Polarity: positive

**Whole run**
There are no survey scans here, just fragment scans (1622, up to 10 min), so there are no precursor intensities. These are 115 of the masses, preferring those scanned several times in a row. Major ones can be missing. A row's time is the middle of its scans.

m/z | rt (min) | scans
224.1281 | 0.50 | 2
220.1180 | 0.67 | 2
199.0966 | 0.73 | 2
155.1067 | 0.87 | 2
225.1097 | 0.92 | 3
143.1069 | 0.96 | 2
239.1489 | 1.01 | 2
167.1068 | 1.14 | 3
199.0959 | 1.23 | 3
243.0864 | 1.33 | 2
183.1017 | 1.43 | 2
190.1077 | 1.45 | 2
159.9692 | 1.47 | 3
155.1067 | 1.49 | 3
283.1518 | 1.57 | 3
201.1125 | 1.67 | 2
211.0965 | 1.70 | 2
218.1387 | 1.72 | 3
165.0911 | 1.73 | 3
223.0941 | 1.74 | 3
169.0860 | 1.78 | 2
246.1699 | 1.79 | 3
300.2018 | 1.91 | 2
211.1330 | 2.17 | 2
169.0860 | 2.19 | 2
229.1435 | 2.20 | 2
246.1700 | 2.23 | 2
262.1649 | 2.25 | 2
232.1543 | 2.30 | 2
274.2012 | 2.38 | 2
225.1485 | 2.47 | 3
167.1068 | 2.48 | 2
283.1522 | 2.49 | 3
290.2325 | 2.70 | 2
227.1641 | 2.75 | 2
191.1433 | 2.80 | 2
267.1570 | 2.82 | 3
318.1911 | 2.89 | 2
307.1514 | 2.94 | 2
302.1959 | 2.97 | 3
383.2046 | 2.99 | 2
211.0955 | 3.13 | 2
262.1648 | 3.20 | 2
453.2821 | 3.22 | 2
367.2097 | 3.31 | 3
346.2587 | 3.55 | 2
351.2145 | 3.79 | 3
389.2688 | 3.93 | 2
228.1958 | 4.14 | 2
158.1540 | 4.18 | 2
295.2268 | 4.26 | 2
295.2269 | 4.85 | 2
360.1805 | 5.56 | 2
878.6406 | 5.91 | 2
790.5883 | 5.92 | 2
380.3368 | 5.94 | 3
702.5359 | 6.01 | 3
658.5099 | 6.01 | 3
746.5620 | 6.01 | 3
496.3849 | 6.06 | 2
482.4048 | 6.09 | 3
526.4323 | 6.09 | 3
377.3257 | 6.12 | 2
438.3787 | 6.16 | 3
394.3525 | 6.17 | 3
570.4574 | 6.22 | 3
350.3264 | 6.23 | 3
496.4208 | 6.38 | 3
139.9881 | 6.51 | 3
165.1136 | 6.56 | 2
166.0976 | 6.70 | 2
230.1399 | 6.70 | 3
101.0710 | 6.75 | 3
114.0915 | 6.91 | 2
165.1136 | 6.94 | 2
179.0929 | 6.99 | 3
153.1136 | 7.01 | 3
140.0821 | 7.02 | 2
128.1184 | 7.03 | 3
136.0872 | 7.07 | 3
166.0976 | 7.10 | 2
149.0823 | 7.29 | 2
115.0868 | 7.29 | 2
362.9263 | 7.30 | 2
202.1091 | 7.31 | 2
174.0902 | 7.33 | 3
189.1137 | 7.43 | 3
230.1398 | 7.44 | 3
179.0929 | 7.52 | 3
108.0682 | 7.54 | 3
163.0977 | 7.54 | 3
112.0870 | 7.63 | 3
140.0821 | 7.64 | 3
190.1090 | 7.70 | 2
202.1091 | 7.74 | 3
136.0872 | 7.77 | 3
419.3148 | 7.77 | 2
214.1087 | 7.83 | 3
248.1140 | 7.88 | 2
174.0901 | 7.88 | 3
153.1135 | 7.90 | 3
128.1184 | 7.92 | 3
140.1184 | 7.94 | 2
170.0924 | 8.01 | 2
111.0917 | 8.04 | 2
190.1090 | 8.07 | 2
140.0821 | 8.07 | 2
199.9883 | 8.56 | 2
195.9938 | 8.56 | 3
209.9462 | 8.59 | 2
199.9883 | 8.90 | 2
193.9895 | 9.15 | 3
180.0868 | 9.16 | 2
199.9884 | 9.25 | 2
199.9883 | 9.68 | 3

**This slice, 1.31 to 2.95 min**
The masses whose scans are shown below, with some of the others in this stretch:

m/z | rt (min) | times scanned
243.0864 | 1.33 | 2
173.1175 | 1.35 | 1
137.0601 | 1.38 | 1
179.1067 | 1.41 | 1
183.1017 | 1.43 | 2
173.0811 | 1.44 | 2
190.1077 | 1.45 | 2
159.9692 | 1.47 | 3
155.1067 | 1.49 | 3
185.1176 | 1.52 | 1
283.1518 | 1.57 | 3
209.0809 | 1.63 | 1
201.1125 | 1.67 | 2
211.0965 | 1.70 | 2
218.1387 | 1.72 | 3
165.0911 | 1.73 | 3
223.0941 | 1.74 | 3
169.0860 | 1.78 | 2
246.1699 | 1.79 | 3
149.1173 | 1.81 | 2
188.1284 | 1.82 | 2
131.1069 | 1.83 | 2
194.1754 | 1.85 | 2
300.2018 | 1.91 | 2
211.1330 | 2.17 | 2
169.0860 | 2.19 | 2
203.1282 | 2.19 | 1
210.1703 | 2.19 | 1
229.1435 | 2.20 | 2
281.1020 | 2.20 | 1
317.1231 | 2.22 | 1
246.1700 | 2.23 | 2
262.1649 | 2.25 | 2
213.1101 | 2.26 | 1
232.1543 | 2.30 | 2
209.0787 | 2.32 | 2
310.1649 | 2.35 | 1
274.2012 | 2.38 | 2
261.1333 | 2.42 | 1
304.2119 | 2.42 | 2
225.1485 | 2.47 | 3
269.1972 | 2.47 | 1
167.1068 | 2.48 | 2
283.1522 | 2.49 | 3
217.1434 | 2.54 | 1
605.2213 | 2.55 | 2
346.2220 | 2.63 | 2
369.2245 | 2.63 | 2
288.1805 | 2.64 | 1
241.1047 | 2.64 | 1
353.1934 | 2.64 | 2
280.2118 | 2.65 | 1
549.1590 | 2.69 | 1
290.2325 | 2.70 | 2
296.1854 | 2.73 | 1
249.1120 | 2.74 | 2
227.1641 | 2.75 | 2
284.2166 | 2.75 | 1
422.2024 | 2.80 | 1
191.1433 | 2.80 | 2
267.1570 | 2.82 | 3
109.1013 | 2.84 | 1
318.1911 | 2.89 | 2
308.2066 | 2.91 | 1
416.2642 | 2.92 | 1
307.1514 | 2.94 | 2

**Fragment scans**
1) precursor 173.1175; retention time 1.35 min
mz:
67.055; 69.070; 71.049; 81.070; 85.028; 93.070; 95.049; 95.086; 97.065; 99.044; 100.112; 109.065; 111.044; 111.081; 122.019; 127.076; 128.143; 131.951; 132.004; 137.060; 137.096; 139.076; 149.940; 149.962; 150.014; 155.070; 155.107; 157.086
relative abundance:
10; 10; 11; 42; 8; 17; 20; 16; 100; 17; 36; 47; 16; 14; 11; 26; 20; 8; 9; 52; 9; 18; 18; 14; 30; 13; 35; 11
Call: Ion C9H17O3+, likely [M+H]+ of C9H16O3; structure open. Estimated probability 0.95.
Assigned peaks: 67.055 C5H7+; 69.070 C5H9+; 71.049 C4H7O+; 81.070 C6H9+ (loss of C3H8O3); 85.028 C4H5O2+ (loss of C5H12O); 93.070 C7H9+; 95.049 C6H7O+; 95.086 C7H11+ (loss of C2H6O3); 97.065 C6H9O+ (loss of C3H8O2); 99.044 C5H7O2+ (loss of C4H10O); 109.065 C7H9O+; 111.044 C6H7O2+; 111.081 C7H11O+ (loss of C2H6O2); 127.076 C7H11O2+ (loss of C2H6O); 137.096 C9H13O+ (loss of 2 H2O); 139.076 C8H11O2+; 155.107 C9H15O2+ (loss of H2O); 157.086 C8H13O3+ (loss of CH4)

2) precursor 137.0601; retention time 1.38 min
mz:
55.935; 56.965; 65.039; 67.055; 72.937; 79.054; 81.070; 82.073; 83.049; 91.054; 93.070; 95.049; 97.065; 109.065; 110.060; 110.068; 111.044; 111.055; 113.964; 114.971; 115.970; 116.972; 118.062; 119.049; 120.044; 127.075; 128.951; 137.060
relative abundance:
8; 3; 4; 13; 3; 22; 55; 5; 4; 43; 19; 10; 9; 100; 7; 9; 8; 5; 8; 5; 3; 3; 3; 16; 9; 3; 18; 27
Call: Ion formula C8H9O2+; adduct and structure open. Estimated probability 1.00.
Assigned peaks: 67.055 C5H7+ (loss of C3H2O2); 79.054 C6H7+ (loss of C2H2O2); 81.070 C6H9+ (loss of C2O2); 83.049 C5H7O+ (loss of C3H2O); 91.054 C7H7+ (loss of CH2O2); 93.070 C7H9+ (loss of CO2); 95.049 C6H7O+ (loss of C2H2O); 109.065 C7H9O+ (loss of CO); 111.044 C6H7O2+ (loss of C2H2); 119.049 C8H7O+ (loss of H2O); 137.060 C8H9O2+ precursor

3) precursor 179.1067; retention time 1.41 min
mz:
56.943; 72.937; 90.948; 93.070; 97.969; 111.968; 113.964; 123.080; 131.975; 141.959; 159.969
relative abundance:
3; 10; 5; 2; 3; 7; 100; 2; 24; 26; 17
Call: Ion formula probably C11H15O2+. A better scan would help confirm this. Some main peaks are unassigned, so the spectrum may be mixed.

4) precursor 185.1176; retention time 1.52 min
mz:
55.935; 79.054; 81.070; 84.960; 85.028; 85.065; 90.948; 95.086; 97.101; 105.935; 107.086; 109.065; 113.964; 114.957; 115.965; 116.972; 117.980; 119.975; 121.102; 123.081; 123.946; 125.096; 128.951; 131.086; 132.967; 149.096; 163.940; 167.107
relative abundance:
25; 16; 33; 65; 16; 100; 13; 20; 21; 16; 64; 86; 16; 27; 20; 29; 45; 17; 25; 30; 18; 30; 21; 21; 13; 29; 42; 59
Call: Ion C10H17O3+, likely [M+H]+ of C10H16O3; structure open. Estimated probability 0.90.
Assigned peaks: 79.054 C6H7+; 81.070 C6H9+; 85.028 C4H5O2+; 85.065 C5H9O+; 95.086 C7H11+ (loss of C3H6O3); 97.101 C7H13+ (loss of C3H4O3); 107.086 C8H11+ (loss of C2H6O3); 109.065 C7H9O+ (loss of C3H8O2); 121.102 C9H13+ (loss of CH2O2 + H2O); 123.081 C8H11O+ (loss of C2H6O2); 125.096 C8H13O+ (loss of C2H4O2); 131.086 C10H11+ (loss of 3 H2O); 149.096 C10H13O+ (loss of 2 H2O); 167.107 C10H15O2+ (loss of H2O)

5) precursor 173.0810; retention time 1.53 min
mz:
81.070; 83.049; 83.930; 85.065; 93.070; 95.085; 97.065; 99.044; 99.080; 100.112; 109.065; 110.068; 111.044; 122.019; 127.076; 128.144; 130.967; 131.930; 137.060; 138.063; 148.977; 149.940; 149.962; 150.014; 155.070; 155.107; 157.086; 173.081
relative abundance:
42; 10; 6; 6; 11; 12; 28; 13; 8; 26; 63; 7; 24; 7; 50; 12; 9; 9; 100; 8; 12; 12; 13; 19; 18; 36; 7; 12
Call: Ion formula C8H13O4+; adduct and structure open. Estimated probability 1.00.
Assigned peaks: 81.070 C6H9+ (loss of C2H4O4); 83.049 C5H7O+ (loss of C3H6O3); 85.065 C5H9O+ (loss of C3H4O3); 93.070 C7H9+ (loss of CH4O4); 95.085 C7H11+ (loss of CH2O4); 97.065 C6H9O+ (loss of C2H4O3); 99.044 C5H7O2+ (loss of C3H6O2); 99.080 C6H11O+ (loss of C2H2O3); 109.065 C7H9O+ (loss of CH2O2 + H2O); 111.044 C6H7O2+ (loss of C2H6O2); 127.076 C7H11O2+ (loss of CH2O2); 137.060 C8H9O2+ (loss of 2 H2O); 155.070 C8H11O3+ (loss of H2O); 173.081 C8H13O4+ precursor

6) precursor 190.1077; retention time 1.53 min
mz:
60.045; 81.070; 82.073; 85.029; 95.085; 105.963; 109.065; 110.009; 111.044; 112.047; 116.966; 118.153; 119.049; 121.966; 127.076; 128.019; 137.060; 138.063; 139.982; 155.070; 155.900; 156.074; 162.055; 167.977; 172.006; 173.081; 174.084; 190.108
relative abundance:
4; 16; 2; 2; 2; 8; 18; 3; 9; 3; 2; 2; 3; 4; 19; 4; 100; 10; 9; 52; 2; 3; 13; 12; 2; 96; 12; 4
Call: Ion formula C8H16NO4+; adduct and structure open. Estimated probability 1.00.
Assigned peaks: 81.070 C6H9+; 109.065 C7H9O+; 111.044 C6H7O2+; 127.076 C7H11O2+ (loss of CH5NO2); 137.060 C8H9O2+ (loss of 2 H2O + NH3); 155.070 C8H11O3+ (loss of H2O + NH3); 173.081 C8H13O4+ (loss of NH3); 190.108 C8H16NO4+ precursor

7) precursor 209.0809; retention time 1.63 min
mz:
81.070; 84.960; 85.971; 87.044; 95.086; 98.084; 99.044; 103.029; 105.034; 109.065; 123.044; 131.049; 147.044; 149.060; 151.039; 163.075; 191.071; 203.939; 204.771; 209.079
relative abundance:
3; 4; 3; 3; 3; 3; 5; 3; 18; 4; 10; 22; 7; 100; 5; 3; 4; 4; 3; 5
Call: Ion formula C11H13O4+; adduct and structure open. Estimated probability 1.00.
Assigned peaks: 99.044 C5H7O2+; 105.034 C7H5O+; 123.044 C7H7O2+ (loss of C4H6O2); 131.049 C9H7O+ (loss of C2H6O3); 147.044 C9H7O2+ (loss of C2H6O2); 149.060 C9H9O2+ (loss of C2H4O2); 151.039 C8H7O3+ (loss of C3H6O); 209.079 C11H13O4+ precursor

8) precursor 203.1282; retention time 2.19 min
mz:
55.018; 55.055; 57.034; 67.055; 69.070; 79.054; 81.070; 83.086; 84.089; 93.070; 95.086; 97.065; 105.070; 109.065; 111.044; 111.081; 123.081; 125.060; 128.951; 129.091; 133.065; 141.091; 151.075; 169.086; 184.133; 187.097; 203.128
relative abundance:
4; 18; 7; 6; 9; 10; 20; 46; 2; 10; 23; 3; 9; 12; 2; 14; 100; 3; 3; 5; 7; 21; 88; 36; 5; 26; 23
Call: Ion formula C10H19O4+; adduct and structure open. Estimated probability 0.98.
Assigned peaks: 55.018 C3H3O+; 55.055 C4H7+; 57.034 C3H5O+; 67.055 C5H7+; 69.070 C5H9+; 79.054 C6H7+; 81.070 C6H9+; 83.086 C6H11+; 93.070 C7H9+; 95.086 C7H11+; 105.070 C8H9+; 109.065 C7H9O+; 111.081 C7H11O+ (loss of C3H8O3); 123.081 C8H11O+; 129.091 C7H13O2+ (loss of C3H6O2); 133.065 C9H9O+; 141.091 C8H13O2+ (loss of C2H6O2); 151.075 C9H11O2+; 169.086 C9H13O3+; 187.097 C9H15O4+ (loss of CH4); 203.128 C10H19O4+ precursor

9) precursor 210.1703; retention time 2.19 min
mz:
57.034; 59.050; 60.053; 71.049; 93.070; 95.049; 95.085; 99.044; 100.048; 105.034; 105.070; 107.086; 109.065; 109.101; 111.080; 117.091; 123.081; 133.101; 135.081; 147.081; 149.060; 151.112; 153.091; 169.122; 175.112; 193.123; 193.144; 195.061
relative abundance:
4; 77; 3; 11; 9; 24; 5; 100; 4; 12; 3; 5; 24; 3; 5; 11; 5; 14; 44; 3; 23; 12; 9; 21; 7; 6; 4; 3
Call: Ion C9H24NO4+, likely [M+NH4]+ of C9H20O4; structure open. Estimated probability 0.92. Likely class: Organooxygen compounds.
Assigned peaks: 59.050 C3H7O+; 71.049 C4H7O+; 93.070 C7H9+; 95.049 C6H7O+; 95.085 C7H11+; 99.044 C5H7O2+; 107.086 C8H11+; 109.065 C7H9O+; 111.080 C7H11O+; 117.091 C6H13O2+; 193.144 C9H21O4+ (loss of NH3)

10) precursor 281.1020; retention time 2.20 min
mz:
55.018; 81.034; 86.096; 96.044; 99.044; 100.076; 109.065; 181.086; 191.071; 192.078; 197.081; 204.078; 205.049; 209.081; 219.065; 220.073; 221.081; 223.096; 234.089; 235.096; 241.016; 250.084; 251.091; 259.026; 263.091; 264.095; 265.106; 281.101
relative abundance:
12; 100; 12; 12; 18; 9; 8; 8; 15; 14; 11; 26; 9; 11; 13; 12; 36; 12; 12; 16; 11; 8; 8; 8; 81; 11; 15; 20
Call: Formula only (level 4): ion C14H17O6+; adduct uncertain.
Assigned peaks: 55.018 C3H3O+; 81.034 C5H5O+; 99.044 C5H7O2+; 109.065 C7H9O+; 181.086 C10H13O3+; 191.071 C11H11O3+ (loss of C3H6O3); 192.078 C11H12O3+•; 197.081 C10H13O4+ (loss of C4H4O2); 204.078 C12H12O3+•; 205.049 C11H9O4+ (loss of C3H8O2); 209.081 C11H13O4+ (loss of C3H4O2); 219.065 C12H11O4+ (loss of C2H6O2); 220.073 C12H12O4+•; 221.081 C12H13O4+ (loss of C2H4O2); 223.096 C12H15O4+ (loss of C2H2O2); 234.089 C13H14O4+•; 235.096 C13H15O4+ (loss of CH2O2); 251.091 C13H15O5+ (loss of CH2O); 263.091 C14H15O5+ (loss of H2O); 281.101 C14H17O6+ precursor

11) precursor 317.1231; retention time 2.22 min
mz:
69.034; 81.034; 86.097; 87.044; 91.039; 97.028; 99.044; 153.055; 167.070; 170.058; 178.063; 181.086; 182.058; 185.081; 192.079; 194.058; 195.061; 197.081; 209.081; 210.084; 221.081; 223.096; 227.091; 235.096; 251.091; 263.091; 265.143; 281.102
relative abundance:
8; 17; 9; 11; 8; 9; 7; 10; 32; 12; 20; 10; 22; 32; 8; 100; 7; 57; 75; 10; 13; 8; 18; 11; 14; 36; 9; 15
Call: Ion C14H21O8+, likely [M+H]+ of C14H20O8; structure open. Estimated probability 0.96.
Assigned peaks: 69.034 C4H5O+; 81.034 C5H5O+; 87.044 C4H7O2+; 91.039 C3H7O3+; 97.028 C5H5O2+; 99.044 C5H7O2+; 153.055 C8H9O3+; 167.070 C9H11O3+; 170.058 C8H10O4+•; 178.063 C10H10O3+•; 181.086 C10H13O3+; 182.058 C9H10O4+•; 185.081 C9H13O4+; 194.058 C10H10O4+•; 197.081 C10H13O4+; 209.081 C11H13O4+; 221.081 C12H13O4+; 223.096 C12H15O4+ (loss of C2H6O4); 227.091 C11H15O5+ (loss of C3H6O3); 235.096 C13H15O4+; 251.091 C13H15O5+; 263.091 C14H15O5+ (loss of 3 H2O); 281.102 C14H17O6+ (loss of 2 H2O)

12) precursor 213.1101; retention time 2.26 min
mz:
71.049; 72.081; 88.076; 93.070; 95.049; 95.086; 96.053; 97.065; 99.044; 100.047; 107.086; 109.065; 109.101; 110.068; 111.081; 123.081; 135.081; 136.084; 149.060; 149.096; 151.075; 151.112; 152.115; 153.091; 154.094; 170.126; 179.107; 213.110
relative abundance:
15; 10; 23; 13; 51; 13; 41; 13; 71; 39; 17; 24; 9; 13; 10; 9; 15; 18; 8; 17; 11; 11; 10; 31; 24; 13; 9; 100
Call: Ion formula probably C9H18NaO4+. Another ion of the same compound would help confirm this. Estimated probability 0.65.
Assigned peaks: 71.049 C4H7O+; 93.070 C7H9+; 95.049 C6H7O+; 95.086 C7H11+; 97.065 C6H9O+; 99.044 C5H7O2+; 107.086 C8H11+; 109.065 C7H9O+; 109.101 C8H13+; 111.081 C7H11O+; 123.081 C8H11O+; 135.081 C9H11O+; 153.091 C9H13O2+; 213.110 C9H18NaO4+ precursor

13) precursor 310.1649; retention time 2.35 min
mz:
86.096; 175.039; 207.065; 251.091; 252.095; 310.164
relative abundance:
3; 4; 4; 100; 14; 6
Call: [M]+, C16H24NO5, [N+](C)(C)(C)CCOC(=O)C=Cc1cc(OC)c(O)c(OC)c1, Sinapine [level 2]. Class: Phenylpropanoids and polyketides / Cinnamic acids and derivatives.
Assigned peaks: 207.065 C11H11O4+ from *C(=O)C=Cc1cc(OC)c(O)c(OC)c1; 251.091 C13H15O5+ from *CCOC(=O)C=Cc1cc(OC)c(O)c(OC)c1; 310.164 C16H24NO5+ precursor

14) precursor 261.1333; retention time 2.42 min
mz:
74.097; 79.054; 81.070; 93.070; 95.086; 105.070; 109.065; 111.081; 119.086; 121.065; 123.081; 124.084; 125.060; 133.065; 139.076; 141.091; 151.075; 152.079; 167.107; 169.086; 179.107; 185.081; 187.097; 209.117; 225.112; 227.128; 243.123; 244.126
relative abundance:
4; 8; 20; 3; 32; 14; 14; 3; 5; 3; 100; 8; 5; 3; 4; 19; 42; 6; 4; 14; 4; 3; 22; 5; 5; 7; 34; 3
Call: Ion C12H21O6+, likely [M+H]+ of C12H20O6; structure open. Estimated probability 0.81.
Assigned peaks: 79.054 C6H7+; 81.070 C6H9+; 95.086 C7H11+; 105.070 C8H9+; 109.065 C7H9O+; 119.086 C9H11+; 123.081 C8H11O+; 125.060 C7H9O2+; 141.091 C8H13O2+; 151.075 C9H11O2+; 167.107 C10H15O2+ (loss of C2H6O4); 169.086 C9H13O3+ (loss of C3H8O3); 179.107 C11H15O2+; 187.097 C9H15O4+ (loss of C3H6O2); 225.112 C12H17O4+ (loss of 2 H2O); 243.123 C12H19O5+ (loss of H2O)

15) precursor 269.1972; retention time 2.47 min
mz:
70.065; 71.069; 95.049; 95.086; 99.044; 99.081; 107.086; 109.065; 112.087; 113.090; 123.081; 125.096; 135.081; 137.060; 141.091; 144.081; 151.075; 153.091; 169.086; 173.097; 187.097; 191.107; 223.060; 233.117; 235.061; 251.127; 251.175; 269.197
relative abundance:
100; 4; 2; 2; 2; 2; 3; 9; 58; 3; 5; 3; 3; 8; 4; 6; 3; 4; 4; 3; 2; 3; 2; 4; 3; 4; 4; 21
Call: Ion formula probably C13H25N4O2+. Estimated probability 0.71.
Assigned peaks: 70.065 C4H8N+; 109.065 C7H9O+; 112.087 C5H10N3+; 123.081 C8H11O+; 137.060 C8H9O2+; 144.081 C10H10N+; 269.197 C13H25N4O2+ precursor

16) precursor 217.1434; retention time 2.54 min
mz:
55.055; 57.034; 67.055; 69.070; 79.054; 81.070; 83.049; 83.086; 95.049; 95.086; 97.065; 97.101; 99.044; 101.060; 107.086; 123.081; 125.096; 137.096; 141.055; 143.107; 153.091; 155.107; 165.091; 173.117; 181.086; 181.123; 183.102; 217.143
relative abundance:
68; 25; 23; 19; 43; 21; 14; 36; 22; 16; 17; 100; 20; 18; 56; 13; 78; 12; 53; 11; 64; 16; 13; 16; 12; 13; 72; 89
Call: Ion formula C11H21O4+; adduct and structure open. May be an in-source fragment. Estimated probability 1.00.
Assigned peaks: 55.055 C4H7+; 57.034 C3H5O+; 67.055 C5H7+; 69.070 C5H9+; 79.054 C6H7+; 81.070 C6H9+; 83.049 C5H7O+; 83.086 C6H11+; 95.049 C6H7O+; 95.086 C7H11+; 97.065 C6H9O+; 97.101 C7H13+; 99.044 C5H7O2+; 101.060 C5H9O2+; 107.086 C8H11+; 123.081 C8H11O+; 125.096 C8H13O+ (loss of C3H8O3); 137.096 C9H13O+; 143.107 C8H15O2+ (loss of C3H6O2); 153.091 C9H13O2+; 155.107 C9H15O2+ (loss of C2H6O2); 165.091 C10H13O2+; 173.117 C9H17O3+ (loss of C2H4O); 181.123 C11H17O2+ (loss of 2 H2O); 183.102 C10H15O3+; 217.143 C11H21O4+ precursor

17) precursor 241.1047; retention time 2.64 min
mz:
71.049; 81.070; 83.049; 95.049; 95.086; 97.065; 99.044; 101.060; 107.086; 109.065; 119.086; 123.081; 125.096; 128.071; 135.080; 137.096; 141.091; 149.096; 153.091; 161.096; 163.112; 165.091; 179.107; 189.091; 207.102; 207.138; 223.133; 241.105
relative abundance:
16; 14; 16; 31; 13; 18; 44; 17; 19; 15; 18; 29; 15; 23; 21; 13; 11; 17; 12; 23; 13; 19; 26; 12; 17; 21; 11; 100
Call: Ion C10H18NaO5+, likely [M+Na]+ of C10H18O5; structure open. Another ion of the same compound would help confirm this. Estimated probability 0.92.
Assigned peaks: 71.049 C4H7O+; 81.070 C6H9+; 83.049 C5H7O+; 95.049 C6H7O+; 95.086 C7H11+; 97.065 C6H9O+; 99.044 C5H7O2+; 101.060 C5H9O2+; 107.086 C8H11+; 109.065 C7H9O+; 119.086 C9H11+; 123.081 C8H11O+; 125.096 C8H13O+; 135.080 C9H11O+; 137.096 C9H13O+; 141.091 C8H13O2+; 149.096 C10H13O+; 153.091 C9H13O2+; 165.091 C10H13O2+; 241.105 C10H18NaO5+ precursor

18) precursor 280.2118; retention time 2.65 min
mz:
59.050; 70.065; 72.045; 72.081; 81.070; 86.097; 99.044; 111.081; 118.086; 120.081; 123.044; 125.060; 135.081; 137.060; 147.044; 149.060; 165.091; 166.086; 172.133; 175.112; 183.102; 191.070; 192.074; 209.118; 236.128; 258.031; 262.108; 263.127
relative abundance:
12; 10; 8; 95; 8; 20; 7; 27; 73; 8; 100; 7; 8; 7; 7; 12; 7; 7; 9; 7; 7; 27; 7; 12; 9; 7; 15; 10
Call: Ion formula probably C13H30NO5+. Estimated probability 0.59.
Assigned peaks: 59.050 C3H7O+; 70.065 C4H8N+; 72.045 C3H6NO+; 72.081 C4H10N+; 81.070 C6H9+; 86.097 C5H12N+; 99.044 C5H7O2+; 111.081 C7H11O+; 118.086 C5H12NO2+; 120.081 C8H10N+; 123.044 C7H7O2+; 125.060 C7H9O2+; 135.081 C9H11O+; 137.060 C8H9O2+

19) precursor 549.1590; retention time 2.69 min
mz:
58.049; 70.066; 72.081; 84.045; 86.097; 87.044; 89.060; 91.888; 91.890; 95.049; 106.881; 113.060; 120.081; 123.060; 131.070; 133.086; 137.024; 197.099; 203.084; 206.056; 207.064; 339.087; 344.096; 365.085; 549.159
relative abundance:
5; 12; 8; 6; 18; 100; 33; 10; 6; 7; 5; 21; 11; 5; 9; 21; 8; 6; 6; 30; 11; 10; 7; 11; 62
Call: Low-mass fragments fit 133.086 C6H13O3+, 131.070 C6H11O3+, 120.081 C8H10N+, 113.060 C6H9O2+, 95.049 C6H7O+, 89.060 C4H9O2+, 87.044 C4H7O2+, 86.097 C5H12N+, 84.045 C4H6NO+, 72.081 C4H10N+, 70.066 C4H8N+. Often a marker: 133.086 (polyethylene glycol unit), 89.060 (polyethylene glycol unit), 86.097 (leucine or isoleucine immonium); isomers are possible.

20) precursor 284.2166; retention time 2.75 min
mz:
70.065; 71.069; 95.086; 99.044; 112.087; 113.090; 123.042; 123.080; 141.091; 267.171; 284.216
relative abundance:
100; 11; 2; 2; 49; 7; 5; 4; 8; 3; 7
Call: Low-mass fragments fit 112.087 C5H10N3+, 70.065 C4H8N+. Often a marker: 70.065 (proline immonium); isomers are possible.

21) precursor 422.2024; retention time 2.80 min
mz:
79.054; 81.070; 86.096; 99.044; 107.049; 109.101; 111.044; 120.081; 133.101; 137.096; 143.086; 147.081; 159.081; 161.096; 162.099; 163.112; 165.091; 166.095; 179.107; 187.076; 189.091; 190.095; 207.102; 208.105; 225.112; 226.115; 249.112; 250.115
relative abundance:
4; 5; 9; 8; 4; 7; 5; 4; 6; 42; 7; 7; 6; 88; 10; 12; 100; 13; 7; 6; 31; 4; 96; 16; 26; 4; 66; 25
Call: Ion C18H32NO10+, likely [M+NH4]+ of C18H28O10; structure open. Estimated probability 0.99.
Assigned peaks: 79.054 C6H7+; 81.070 C6H9+; 99.044 C5H7O2+; 107.049 C7H7O+; 109.101 C8H13+; 111.044 C6H7O2+; 133.101 C10H13+; 137.096 C9H13O+; 143.086 C11H11+; 147.081 C10H11O+; 159.081 C11H11O+; 161.096 C11H13O+; 163.112 C11H15O+; 165.091 C10H13O2+; 179.107 C11H15O2+; 187.076 C12H11O2+; 189.091 C12H13O2+; 207.102 C12H15O3+; 225.112 C12H17O4+

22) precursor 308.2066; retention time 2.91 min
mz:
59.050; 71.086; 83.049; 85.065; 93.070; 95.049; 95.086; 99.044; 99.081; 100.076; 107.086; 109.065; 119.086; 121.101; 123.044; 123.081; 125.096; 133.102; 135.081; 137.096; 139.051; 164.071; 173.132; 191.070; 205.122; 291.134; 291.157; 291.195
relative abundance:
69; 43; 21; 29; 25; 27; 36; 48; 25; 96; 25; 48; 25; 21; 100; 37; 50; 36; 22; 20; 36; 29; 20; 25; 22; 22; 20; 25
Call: Ion formula C14H30NO6+; adduct and structure open. Estimated probability 0.95.
Assigned peaks: 59.050 C3H7O+; 71.086 C5H11+; 83.049 C5H7O+; 85.065 C5H9O+; 93.070 C7H9+; 95.049 C6H7O+; 95.086 C7H11+; 99.044 C5H7O2+; 99.081 C6H11O+; 107.086 C8H11+; 109.065 C7H9O+; 119.086 C9H11+; 121.101 C9H13+; 123.044 C7H7O2+; 123.081 C8H11O+; 125.096 C8H13O+; 133.102 C10H13+; 135.081 C9H11O+; 137.096 C9H13O+; 164.071 C9H10NO2+; 173.132 C13H17+; 205.122 C13H17O2+

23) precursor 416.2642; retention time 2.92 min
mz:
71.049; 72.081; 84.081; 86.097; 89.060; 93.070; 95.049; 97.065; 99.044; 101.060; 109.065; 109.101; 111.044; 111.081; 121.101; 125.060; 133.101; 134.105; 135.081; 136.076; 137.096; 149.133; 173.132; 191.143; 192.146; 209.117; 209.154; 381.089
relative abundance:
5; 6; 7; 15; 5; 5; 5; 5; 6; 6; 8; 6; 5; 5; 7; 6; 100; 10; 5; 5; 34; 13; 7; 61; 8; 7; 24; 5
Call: Ion C21H38NO7+, likely [M+NH4]+ of C21H34O7; structure open. Estimated probability 0.94.
Assigned peaks: 71.049 C4H7O+; 89.060 C4H9O2+; 93.070 C7H9+; 95.049 C6H7O+; 97.065 C6H9O+; 99.044 C5H7O2+; 101.060 C5H9O2+; 109.065 C7H9O+; 109.101 C8H13+; 111.044 C6H7O2+; 111.081 C7H11O+; 121.101 C9H13+; 125.060 C7H9O2+; 133.101 C10H13+; 135.081 C9H11O+; 137.096 C9H13O+; 149.133 C11H17+; 173.132 C13H17+; 191.143 C13H19O+; 209.117 C12H17O3+; 209.154 C13H21O2+

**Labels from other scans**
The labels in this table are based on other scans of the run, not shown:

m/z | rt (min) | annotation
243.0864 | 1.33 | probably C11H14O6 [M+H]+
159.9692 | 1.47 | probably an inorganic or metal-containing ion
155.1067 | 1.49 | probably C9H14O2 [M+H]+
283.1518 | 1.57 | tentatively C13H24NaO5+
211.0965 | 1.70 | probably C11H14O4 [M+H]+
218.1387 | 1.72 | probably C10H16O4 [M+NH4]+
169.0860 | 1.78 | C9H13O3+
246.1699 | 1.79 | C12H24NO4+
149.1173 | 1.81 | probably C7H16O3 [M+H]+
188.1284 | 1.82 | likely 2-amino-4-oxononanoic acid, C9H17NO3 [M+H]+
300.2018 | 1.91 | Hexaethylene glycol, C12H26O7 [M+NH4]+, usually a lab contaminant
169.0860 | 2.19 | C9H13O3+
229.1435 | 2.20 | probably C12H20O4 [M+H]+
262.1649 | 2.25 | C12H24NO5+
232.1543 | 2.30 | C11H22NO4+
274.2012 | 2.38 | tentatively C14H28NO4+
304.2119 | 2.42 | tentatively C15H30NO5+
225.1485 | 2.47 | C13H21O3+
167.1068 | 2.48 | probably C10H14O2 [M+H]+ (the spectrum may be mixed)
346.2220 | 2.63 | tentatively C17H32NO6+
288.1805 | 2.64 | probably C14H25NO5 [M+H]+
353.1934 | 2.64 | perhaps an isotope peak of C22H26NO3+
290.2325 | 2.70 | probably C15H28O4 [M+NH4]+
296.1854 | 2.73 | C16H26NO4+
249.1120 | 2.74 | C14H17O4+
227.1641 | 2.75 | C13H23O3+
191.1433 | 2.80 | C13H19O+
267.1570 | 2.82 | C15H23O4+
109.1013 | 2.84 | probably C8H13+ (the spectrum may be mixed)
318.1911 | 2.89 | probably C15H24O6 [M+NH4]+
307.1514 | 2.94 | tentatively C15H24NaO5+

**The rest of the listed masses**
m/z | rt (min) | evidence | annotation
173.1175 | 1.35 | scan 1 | probably C9H16O3 [M+H]+
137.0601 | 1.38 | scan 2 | C8H9O2+
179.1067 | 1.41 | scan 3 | tentatively C11H15O2+ (the spectrum may be mixed)
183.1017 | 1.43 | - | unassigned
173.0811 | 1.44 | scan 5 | C8H13O4+
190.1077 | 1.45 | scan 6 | C8H16NO4+
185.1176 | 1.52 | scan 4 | probably C10H16O3 [M+H]+
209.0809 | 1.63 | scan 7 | C11H13O4+
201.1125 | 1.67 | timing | probably [M+H]+ of the molecule that gives 218.1387 (C10H16O4)
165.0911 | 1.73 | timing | probably [M+H-2H2O]+ of the molecule that gives 218.1387 (C10H16O4)
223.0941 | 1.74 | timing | probably [M+Na]+ of the molecule that gives 218.1387 (C10H16O4)
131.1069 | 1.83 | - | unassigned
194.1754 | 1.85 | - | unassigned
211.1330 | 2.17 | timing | probably [M+H-H2O]+ of the molecule that gives 229.1435 (C12H20O4)
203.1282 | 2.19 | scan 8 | C10H19O4+
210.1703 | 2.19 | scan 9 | probably C9H20O4 [M+NH4]+
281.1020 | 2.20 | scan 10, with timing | probably [M+H-2H2O]+ of the molecule that gives 317.1231 (C14H20O8)
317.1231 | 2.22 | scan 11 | probably C14H20O8 [M+H]+
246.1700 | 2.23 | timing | probably [M+NH4]+ of the molecule that gives 229.1435 (C12H20O4)
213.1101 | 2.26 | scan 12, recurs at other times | tentatively C9H18NaO4+ (perhaps background, or a peak's tail)
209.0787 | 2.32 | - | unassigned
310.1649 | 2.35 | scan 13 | putatively Sinapine, C16H24NO5 [M]+
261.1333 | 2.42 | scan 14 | probably C12H20O6 [M+H]+
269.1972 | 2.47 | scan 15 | tentatively C13H25N4O2+
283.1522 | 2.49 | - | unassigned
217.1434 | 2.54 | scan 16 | C11H21O4+
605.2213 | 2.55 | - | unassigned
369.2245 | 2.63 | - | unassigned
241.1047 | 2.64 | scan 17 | probably C10H18O5 [M+Na]+
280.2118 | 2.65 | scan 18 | tentatively C13H30NO5+
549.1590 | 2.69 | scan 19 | unassigned
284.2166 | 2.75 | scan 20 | unassigned
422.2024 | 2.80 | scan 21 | probably C18H28O10 [M+NH4]+
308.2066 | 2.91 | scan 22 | C14H30NO6+
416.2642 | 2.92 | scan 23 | probably C21H34O7 [M+NH4]+

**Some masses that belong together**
- At 1.72 min, 4 masses probably come from one molecule, C10H16O4: 218.1387 [M+NH4]+, 201.1125 [M+H]+, 223.0941 [M+Na]+ and 165.0911 [M+H-2H2O]+.
- At 2.20 min, 3 masses probably come from one molecule, C12H20O4: 229.1435 [M+H]+, 246.1700 [M+NH4]+ and 211.1330 [M+H-H2O]+.
- At 2.22 min, 2 masses probably come from one molecule, C14H20O8: 317.1231 [M+H]+ and 281.1020 [M+H-2H2O]+.